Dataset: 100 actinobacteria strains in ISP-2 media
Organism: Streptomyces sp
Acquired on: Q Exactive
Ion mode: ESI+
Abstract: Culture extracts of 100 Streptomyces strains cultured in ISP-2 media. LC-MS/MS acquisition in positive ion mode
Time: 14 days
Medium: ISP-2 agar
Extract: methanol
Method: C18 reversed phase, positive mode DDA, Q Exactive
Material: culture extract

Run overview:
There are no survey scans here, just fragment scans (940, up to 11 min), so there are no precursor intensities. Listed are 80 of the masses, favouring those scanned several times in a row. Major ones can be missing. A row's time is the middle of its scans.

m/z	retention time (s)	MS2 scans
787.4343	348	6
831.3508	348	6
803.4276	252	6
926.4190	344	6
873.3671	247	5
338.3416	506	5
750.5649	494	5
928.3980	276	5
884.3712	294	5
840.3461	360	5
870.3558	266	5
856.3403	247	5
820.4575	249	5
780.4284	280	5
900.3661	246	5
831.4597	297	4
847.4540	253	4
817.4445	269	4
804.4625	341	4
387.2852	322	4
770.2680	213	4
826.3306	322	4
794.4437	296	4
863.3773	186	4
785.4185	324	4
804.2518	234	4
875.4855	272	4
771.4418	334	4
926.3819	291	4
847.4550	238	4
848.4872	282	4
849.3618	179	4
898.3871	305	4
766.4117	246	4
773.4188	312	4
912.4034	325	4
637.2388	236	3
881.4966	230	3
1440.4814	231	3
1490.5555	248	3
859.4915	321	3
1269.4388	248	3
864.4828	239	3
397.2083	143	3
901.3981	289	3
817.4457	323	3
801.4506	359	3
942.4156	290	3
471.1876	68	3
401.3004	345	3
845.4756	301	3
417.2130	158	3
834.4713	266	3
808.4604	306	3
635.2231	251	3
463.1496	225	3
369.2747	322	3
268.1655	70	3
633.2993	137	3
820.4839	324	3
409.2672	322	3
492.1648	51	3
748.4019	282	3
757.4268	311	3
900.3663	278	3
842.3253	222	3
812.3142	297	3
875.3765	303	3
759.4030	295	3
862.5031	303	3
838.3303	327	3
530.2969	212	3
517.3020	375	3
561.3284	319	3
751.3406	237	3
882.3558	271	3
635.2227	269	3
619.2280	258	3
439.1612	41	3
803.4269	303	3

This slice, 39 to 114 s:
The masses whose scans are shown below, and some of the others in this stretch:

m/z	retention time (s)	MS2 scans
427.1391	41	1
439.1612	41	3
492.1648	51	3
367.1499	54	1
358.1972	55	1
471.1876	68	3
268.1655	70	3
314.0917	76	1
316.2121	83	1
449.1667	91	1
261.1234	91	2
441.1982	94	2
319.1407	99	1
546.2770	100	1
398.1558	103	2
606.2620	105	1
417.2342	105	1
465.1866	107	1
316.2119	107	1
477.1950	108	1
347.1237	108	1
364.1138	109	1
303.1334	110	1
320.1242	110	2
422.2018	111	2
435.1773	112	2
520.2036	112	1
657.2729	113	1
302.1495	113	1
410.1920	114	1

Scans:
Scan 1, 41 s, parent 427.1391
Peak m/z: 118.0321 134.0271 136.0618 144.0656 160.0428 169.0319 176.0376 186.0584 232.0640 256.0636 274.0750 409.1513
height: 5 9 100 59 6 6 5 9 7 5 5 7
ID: Ion C16H23N6O6S+, likely [M+H]+ of C16H22N6O6S; structure open. Estimated probability 0.93. Likely class: 5'-deoxyribonucleosides.
Possible structures for C16H22N6O6S [M+H]+ (probability): CC(=O)NC(CCSCC1OC(n2cnc3c(N)ncnc32)C(O)C1O)C(=O)O (in silico) 21%; none of these 79%
Fragment ions: 256.0636 C11H14NO4S+ (loss of C5H9N5O2); 186.0584 C8H12NO2S+; 176.0376 C6H10NO3S+; 169.0319 C8H9O2S+; 160.0428 C6H10NO2S+; 144.0656 C6H10NO3+; 136.0618 C5H6N5+; 134.0271 C4H8NO2S+; 118.0321 C4H8NOS+

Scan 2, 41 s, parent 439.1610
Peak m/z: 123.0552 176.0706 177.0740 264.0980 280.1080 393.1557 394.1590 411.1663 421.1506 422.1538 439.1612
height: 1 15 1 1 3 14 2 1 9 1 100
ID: Ion C22H23N4O6+, likely [M+H]+ of C22H22N4O6; structure open. Estimated probability 0.80.
Fragment ions: 439.1612 C22H23N4O6+ (precursor); 421.1506 C22H21N4O5+ (loss of H2O); 411.1663 C21H23N4O5+ (loss of CO); 393.1557 C21H21N4O4+ (loss of CH2O2); 280.1080 C16H14N3O2+ (loss of C6H9NO4); 264.0980 C12H14N3O4+ (loss of C10H9NO2); 176.0706 C10H10NO2+; 123.0552 C6H7N2O+

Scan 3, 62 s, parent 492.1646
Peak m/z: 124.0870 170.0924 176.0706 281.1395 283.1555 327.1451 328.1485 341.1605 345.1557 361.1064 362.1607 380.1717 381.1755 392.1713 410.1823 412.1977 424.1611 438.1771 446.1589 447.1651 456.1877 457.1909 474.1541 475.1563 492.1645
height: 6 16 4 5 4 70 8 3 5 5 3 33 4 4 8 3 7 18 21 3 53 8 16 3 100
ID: Losses from the precursor: H2O to 474.1541, HCl to 456.1877, CH2O2 to 446.1589. Candidate ion formulas, none certain: C25H26ClF3N3O2+ 0.27.

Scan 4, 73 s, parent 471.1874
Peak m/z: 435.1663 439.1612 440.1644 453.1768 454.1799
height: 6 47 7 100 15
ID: Ion C23H27N4O7+, likely [M+H]+ of C23H26N4O7; structure open. Estimated probability 0.80.
Fragment ions: 453.1768 C23H25N4O6+ (loss of H2O); 439.1612 C22H23N4O6+ (loss of CH4O); 435.1663 C23H23N4O5+ (loss of 2 H2O)

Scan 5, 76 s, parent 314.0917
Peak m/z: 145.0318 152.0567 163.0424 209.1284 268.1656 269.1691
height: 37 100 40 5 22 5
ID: [M+H]+ of C11H15N5O4S, probably CSCC1OC(n2cnc3c(=O)[nH]c(N)nc32)C(O)C1O. Estimated probability 0.73. Likely class: 5'-deoxyribonucleosides.
Possible structures for C11H15N5O4S [M+H]+ (probability): CSCC1OC(n2cnc3c(=O)[nH]c(N)nc32)C(O)C1O 73%; none of these 27%
Fragment ions: 163.0424 C6H11O3S+ (piece *C1OC(CSC)C(O)C1O); 152.0567 C5H6N5O+ protonated guanine; 145.0318 C6H9O2S+ (loss of C5H7N5O2)

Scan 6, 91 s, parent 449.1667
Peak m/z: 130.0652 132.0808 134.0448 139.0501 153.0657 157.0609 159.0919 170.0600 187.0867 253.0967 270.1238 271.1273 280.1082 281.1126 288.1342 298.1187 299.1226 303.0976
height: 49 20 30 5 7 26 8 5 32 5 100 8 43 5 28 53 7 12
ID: [M+H]+ of C20H24N4O8; probably NC(CCC(=O)O)C(=O)NC(Cc1c[nH]c2ccccc12)C(=O)NC(CC(=O)O)C(=O)O or a near isomer. Estimated probability 0.78. Likely class: Polypeptides.
Fragment ions: 303.0976 C15H15N2O5+ (loss of C5H10N2O3); 298.1187 C16H16N3O3+ (loss of C4H9NO5); 288.1342 C15H18N3O3+ (loss of C5H7NO5); 280.1082 C16H14N3O2+ (loss of C4H11NO6); 270.1238 C15H16N3O2+ (loss of C5H9NO6); 253.0967 C15H13N2O2+ (loss of C5H12N2O6); 187.0867 C11H11N2O+; 170.0600 C11H8NO+; 159.0919 C10H11N2+; 157.0609 C6H9N2O3+; 153.0657 C7H9N2O2+; 139.0501 C6H7N2O2+; 134.0448 C4H8NO4+; 132.0808 C9H10N+; 130.0652 C9H8N+

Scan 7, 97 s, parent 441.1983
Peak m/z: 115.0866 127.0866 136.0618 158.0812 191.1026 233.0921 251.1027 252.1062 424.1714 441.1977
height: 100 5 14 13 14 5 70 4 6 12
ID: Ion C19H29N4O8+, likely [M+H]+ of C19H28N4O8; structure open. Estimated probability 0.99.
Possible structures for C19H28N4O8 [M+H]+ (probability): CC(=O)N(O)CCCC(NC(=O)C(CCCN)NC(=O)c1cccc(O)c1O)C(=O)O (in silico) 12%; none of these 88%
Fragment ions: 441.1977 C19H29N4O8+ (precursor); 424.1714 C19H26N3O8+ (loss of NH3); 251.1027 C12H15N2O4+ (loss of C7H14N2O4); 233.0921 C12H13N2O3+; 191.1026 C7H15N2O4+; 158.0812 C7H12NO3+; 127.0866 C6H11N2O+; 115.0866 C5H11N2O+

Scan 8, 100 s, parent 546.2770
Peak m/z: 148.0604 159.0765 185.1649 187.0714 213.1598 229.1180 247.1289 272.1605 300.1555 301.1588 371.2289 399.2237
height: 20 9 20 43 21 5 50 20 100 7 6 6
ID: Ion C23H40N5O10+, likely [M+H]+ of C23H39N5O10; structure open. Estimated probability 0.98.
Fragment ions: 300.1555 C13H22N3O5+; 272.1605 C12H22N3O4+; 247.1289 C10H19N2O5+; 229.1180 C10H17N2O4+; 213.1598 C11H21N2O2+; 187.0714 C7H11N2O4+; 185.1649 C10H21N2O+; 159.0765 C6H11N2O3+; 148.0604 C5H10NO4+

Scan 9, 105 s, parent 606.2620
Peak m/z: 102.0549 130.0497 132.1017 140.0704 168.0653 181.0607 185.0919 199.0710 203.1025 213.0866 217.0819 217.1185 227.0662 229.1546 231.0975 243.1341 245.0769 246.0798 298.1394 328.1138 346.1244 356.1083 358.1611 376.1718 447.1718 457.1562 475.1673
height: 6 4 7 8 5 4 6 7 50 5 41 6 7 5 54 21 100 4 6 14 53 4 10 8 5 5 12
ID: Ion C24H40N5O13+, likely [M+H]+ of C24H39N5O13; structure open. Estimated probability 0.98. Likely class: Carboxylic acids and derivatives.
Possible structures for C24H39N5O13 [M+H]+ (probability): CCC(C)C(NC(=O)C(CCC(=O)O)NC(=O)C(CC(=O)O)NC(=O)C(CCC(=O)O)NC(=O)C(N)C(C)O)C(=O)O (in silico) 6%; CC(C)CC(NC(=O)C(CCC(=O)O)NC(=O)C(CC(=O)O)NC(=O)C(CCC(=O)O)NC(=O)C(N)C(C)O)C(=O)O (in silico) 4%; none of these 90%
Fragment ions: 475.1673 C18H27N4O11+ (loss of C6H13NO2); 457.1562 C18H25N4O10+ (loss of C6H15NO3); 447.1718 C17H27N4O10+ (loss of C7H13NO3); 376.1718 C15H26N3O8+; 358.1611 C15H24N3O7+; 356.1083 C14H18N3O8+; 346.1244 C13H20N3O8+; 328.1138 C13H18N3O7+; 298.1394 C13H20N3O5+; 245.0769 C9H13N2O6+; 243.1341 C11H19N2O4+; 231.0975 C9H15N2O5+; 229.1546 C11H21N2O3+; 227.0662 C9H11N2O5+; 217.1185 C9H17N2O4+; 217.0819 C8H13N2O5+; 213.0866 C9H13N2O4+; 203.1025 C8H15N2O4+; 199.0710 C8H11N2O4+; 185.0919 C8H13N2O3+; 181.0607 C8H9N2O3+; 168.0653 C8H10NO3+; 140.0704 C7H10NO2+; 132.1017 C6H14NO2+; 130.0497 C5H8NO3+; 102.0549 C4H8NO2+

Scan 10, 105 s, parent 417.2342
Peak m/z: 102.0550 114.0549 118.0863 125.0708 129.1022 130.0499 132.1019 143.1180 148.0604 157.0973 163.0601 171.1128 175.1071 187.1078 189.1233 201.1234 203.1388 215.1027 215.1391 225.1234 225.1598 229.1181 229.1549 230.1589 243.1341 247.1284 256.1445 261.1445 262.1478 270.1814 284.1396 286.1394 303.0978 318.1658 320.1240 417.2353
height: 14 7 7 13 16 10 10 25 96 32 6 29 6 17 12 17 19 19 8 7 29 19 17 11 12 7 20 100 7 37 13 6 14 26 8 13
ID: Ion formula probably C18H33N4O7+. Estimated probability 0.81.
Fragment ions: 417.2353 C18H33N4O7+ (precursor); 318.1658 C13H24N3O6+ (loss of C5H9NO); 286.1394 C12H20N3O5+ (loss of C6H13NO2); 284.1396 C16H18N3O2+; 270.1814 C13H24N3O3+ (loss of C5H9NO4); 261.1445 C11H21N2O5+ (loss of C7H12N2O2); 256.1445 C15H18N3O+; 247.1284 C10H19N2O5+ (loss of C8H14N2O2); 243.1341 C11H19N2O4+ (loss of C7H14N2O3); 229.1549 C11H21N2O3+ (loss of C7H12N2O4); 229.1181 C10H17N2O4+ (loss of C8H16N2O3); 225.1598 C12H21N2O2+ (loss of C6H12N2O5); 225.1234 C11H17N2O3+ (loss of C7H16N2O4); 215.1391 C10H19N2O3+; 215.1027 C9H15N2O4+; 203.1388 C9H19N2O3+; 201.1234 C9H17N2O3+; 189.1233 C8H17N2O3+; 187.1078 C8H15N2O3+; 175.1071 C7H15N2O3+; 171.1128 C8H15N2O2+; 163.0601 C6H11O5+; 157.0973 C7H13N2O2+; 148.0604 C5H10NO4+; 143.1180 C7H15N2O+; 132.1019 C6H14NO2+; 130.0499 C5H8NO3+; 129.1022 C6H13N2O+; 125.0708 C6H9N2O+; 118.0863 C5H12NO2+; 114.0549 C5H8NO2+; 102.0550 C4H8NO2+

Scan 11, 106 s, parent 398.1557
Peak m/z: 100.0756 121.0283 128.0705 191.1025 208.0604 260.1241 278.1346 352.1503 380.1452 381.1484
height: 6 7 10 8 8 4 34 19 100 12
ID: Ion C17H24N3O8+, likely [M+H]+ of C17H23N3O8; structure open. Estimated probability 0.94. Likely class: Carboxylic acids and derivatives.
Fragment ions: 380.1452 C17H22N3O7+ (loss of H2O); 352.1503 C16H22N3O6+ (loss of CH2O2); 278.1346 C10H20N3O6+ (loss of C7H4O2); 260.1241 C10H18N3O5+ (loss of C7H6O3); 208.0604 C10H10NO4+ (loss of C7H14N2O4); 191.1025 C7H15N2O4+; 128.0705 C6H10NO2+; 121.0283 C7H5O2+; 100.0756 C5H10NO+

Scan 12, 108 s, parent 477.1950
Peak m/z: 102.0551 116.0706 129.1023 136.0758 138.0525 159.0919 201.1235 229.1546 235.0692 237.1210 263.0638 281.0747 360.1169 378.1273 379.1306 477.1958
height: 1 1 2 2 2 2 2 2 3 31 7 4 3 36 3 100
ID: Ion C20H30N4NaO8+, likely [M+Na]+ of C20H30N4O8; structure open. Estimated probability 0.98. Likely class: Polypeptides.
Possible structures for C20H30N4O8 [M+Na]+ (probability): CC(C)C(NC(=O)C1CCCN1C(=O)C(CCC(=O)O)NC(=O)C1CCC(=O)N1)C(=O)O (in silico) 17%; none of these 83%
Fragment ions: 477.1958 C20H30N4NaO8+ (precursor); 378.1273 C15H21N3NaO7+ (loss of C5H9NO); 360.1169 C15H19N3NaO6+ (loss of C5H11NO2); 281.0747 C10H14N2NaO6+ (loss of C10H16N2O2); 263.0638 C10H12N2NaO5+; 237.1210 C10H18N2NaO3+; 235.0692 C9H12N2NaO4+; 229.1546 C11H21N2O3+; 201.1235 C9H17N2O3+; 159.0919 C10H11N2+; 138.0525 C5H9NNaO2+; 136.0758 C8H10NO+; 129.1023 C6H13N2O+; 116.0706 C5H10NO2+; 102.0551 C4H8NO2+

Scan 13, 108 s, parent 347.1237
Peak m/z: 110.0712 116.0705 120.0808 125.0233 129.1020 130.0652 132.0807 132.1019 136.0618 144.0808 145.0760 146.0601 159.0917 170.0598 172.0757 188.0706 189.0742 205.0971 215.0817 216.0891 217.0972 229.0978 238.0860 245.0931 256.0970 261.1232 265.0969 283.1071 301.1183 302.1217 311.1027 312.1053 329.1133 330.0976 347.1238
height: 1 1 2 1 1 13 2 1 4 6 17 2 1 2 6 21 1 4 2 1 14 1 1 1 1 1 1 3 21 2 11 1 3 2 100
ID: Ion C17H19N2O6+, likely [M+H]+ of C17H18N2O6; structure open. Estimated probability 0.90.
Fragment ions: 347.1238 C17H19N2O6+ (precursor); 330.0976 C17H16NO6+ (loss of NH3); 329.1133 C17H17N2O5+ (loss of H2O); 311.1027 C17H15N2O4+ (loss of 2 H2O); 301.1183 C16H17N2O4+ (loss of CH2O2); 283.1071 C16H15N2O3+ (loss of CH2O2 + H2O); 265.0969 C16H13N2O2+; 261.1232 C14H17N2O3+ (loss of C3H2O3); 256.0970 C15H14NO3+ (loss of C2H5NO3); 245.0931 C13H13N2O3+ (loss of C4H6O3); 238.0860 C15H12NO2+ (loss of C2H7NO4); 229.0978 C13H13N2O2+ (loss of C4H6O4); 217.0972 C12H13N2O2+ (loss of C5H6O4); 215.0817 C12H11N2O2+ (loss of C5H8O4); 205.0971 C11H13N2O2+ (loss of C6H6O4); 188.0706 C11H10NO2+ (loss of C6H9NO4); 172.0757 C11H10NO+ (loss of C6H9NO5); 170.0598 C11H8NO+ (loss of C6H11NO5); 159.0917 C10H11N2+ (loss of C7H8O6); 146.0601 C9H8NO+; 145.0760 C9H9N2+; 144.0808 C10H10N+; 132.0807 C9H10N+; 130.0652 C9H8N+; 129.1020 C6H13N2O+; 125.0233 C6H5O3+; 120.0808 C8H10N+; 116.0705 C5H10NO2+

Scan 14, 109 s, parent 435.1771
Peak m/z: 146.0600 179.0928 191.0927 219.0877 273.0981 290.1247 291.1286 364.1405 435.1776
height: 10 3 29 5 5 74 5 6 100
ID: Ion C22H23N6O4+, likely [M+H]+ of C22H22N6O4; structure open. Estimated probability 0.86.
Fragment ions: 435.1776 C22H23N6O4+ (precursor); 364.1405 C19H18N5O3+ (loss of C3H5NO); 290.1247 C13H16N5O3+ (loss of C9H7NO); 273.0981 C13H13N4O3+ (loss of C9H10N2O); 219.0877 C10H11N4O2+; 191.0927 C9H11N4O+; 179.0928 C8H11N4O+; 146.0600 C9H8NO+

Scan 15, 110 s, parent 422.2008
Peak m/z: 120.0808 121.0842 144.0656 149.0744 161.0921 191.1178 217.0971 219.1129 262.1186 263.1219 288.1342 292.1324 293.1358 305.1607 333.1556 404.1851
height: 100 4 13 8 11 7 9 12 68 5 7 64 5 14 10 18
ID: Small ions: 161.0921 C6H13N2O3+, 144.0656 C6H10NO3+, 120.0808 C8H10N+.

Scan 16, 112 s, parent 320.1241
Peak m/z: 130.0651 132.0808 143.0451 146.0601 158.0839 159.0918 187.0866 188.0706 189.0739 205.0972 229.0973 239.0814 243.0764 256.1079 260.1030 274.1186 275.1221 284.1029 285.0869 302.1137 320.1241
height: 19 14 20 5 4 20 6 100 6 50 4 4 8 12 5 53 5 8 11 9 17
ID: The ion is C15H18N3O5+. Estimated probability 1.00. Likely class: Carboxylic acids and derivatives.
Fragment ions: 320.1241 C15H18N3O5+ (precursor); 302.1137 C15H16N3O4+ (loss of H2O); 285.0869 C15H13N2O4+ (loss of H2O + NH3); 284.1029 C15H14N3O3+ (loss of 2 H2O); 274.1186 C14H16N3O3+ (loss of CH2O2); 260.1030 C13H14N3O3+ (loss of C2H4O2); 256.1079 C14H14N3O2+ (loss of CH2O2 + H2O); 243.0764 C13H11N2O3+ (loss of C2H7NO2); 239.0814 C14H11N2O2+; 229.0973 C13H13N2O2+ (loss of C2H5NO3); 205.0972 C11H13N2O2+ (loss of C4H5NO3); 188.0706 C11H10NO2+ (loss of C4H8N2O3); 187.0866 C11H11N2O+ (loss of C4H7NO4); 159.0918 C10H11N2+ (loss of C5H7NO5); 146.0601 C9H8NO+ (loss of C6H10N2O4); 143.0451 C5H7N2O3+ (loss of C10H11NO2); 132.0808 C9H10N+ (loss of C6H8N2O5); 130.0651 C9H8N+ (loss of C6H10N2O5)

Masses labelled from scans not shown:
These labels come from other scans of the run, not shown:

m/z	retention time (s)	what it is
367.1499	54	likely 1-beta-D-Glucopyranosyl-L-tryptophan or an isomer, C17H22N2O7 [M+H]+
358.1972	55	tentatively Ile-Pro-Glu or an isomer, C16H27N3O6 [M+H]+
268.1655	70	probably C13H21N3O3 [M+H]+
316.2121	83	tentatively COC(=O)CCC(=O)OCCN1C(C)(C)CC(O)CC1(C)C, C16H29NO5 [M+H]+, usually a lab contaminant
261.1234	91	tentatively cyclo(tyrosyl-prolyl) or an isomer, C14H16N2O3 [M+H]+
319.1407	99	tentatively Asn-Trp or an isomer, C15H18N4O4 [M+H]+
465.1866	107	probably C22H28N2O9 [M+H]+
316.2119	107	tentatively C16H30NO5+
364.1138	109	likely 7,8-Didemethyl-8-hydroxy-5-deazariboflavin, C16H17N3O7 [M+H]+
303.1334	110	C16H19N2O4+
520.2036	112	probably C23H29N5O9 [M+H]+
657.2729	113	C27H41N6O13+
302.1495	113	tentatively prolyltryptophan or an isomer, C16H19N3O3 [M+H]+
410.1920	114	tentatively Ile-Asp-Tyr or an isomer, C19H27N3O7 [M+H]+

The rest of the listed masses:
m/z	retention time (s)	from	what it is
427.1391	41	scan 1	probably C16H22N6O6S [M+H]+
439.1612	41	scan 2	probably C22H22N4O6 [M+H]+
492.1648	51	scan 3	unknown
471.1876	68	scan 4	probably C23H26N4O7 [M+H]+
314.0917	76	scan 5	likely CSCC1OC(n2cnc3c(=O)[nH]c(N)nc32)C(O)C1O, C11H15N5O4S [M+H]+
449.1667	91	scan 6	likely NC(CCC(=O)O)C(=O)NC(Cc1c[nH]c2ccccc12)C(=O)NC(CC(=O)O)C(=O)O or an isomer, C20H24N4O8 [M+H]+
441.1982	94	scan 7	probably C19H28N4O8 [M+H]+
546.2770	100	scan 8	probably C23H39N5O10 [M+H]+
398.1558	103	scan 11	probably C17H23N3O8 [M+H]+
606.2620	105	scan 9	probably C24H39N5O13 [M+H]+
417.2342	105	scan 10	tentatively C18H33N4O7+
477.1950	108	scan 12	probably C20H30N4O8 [M+Na]+
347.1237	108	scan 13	probably C17H18N2O6 [M+H]+
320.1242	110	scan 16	C15H18N3O5+
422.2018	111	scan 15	unknown
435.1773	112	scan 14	probably C22H22N6O4 [M+H]+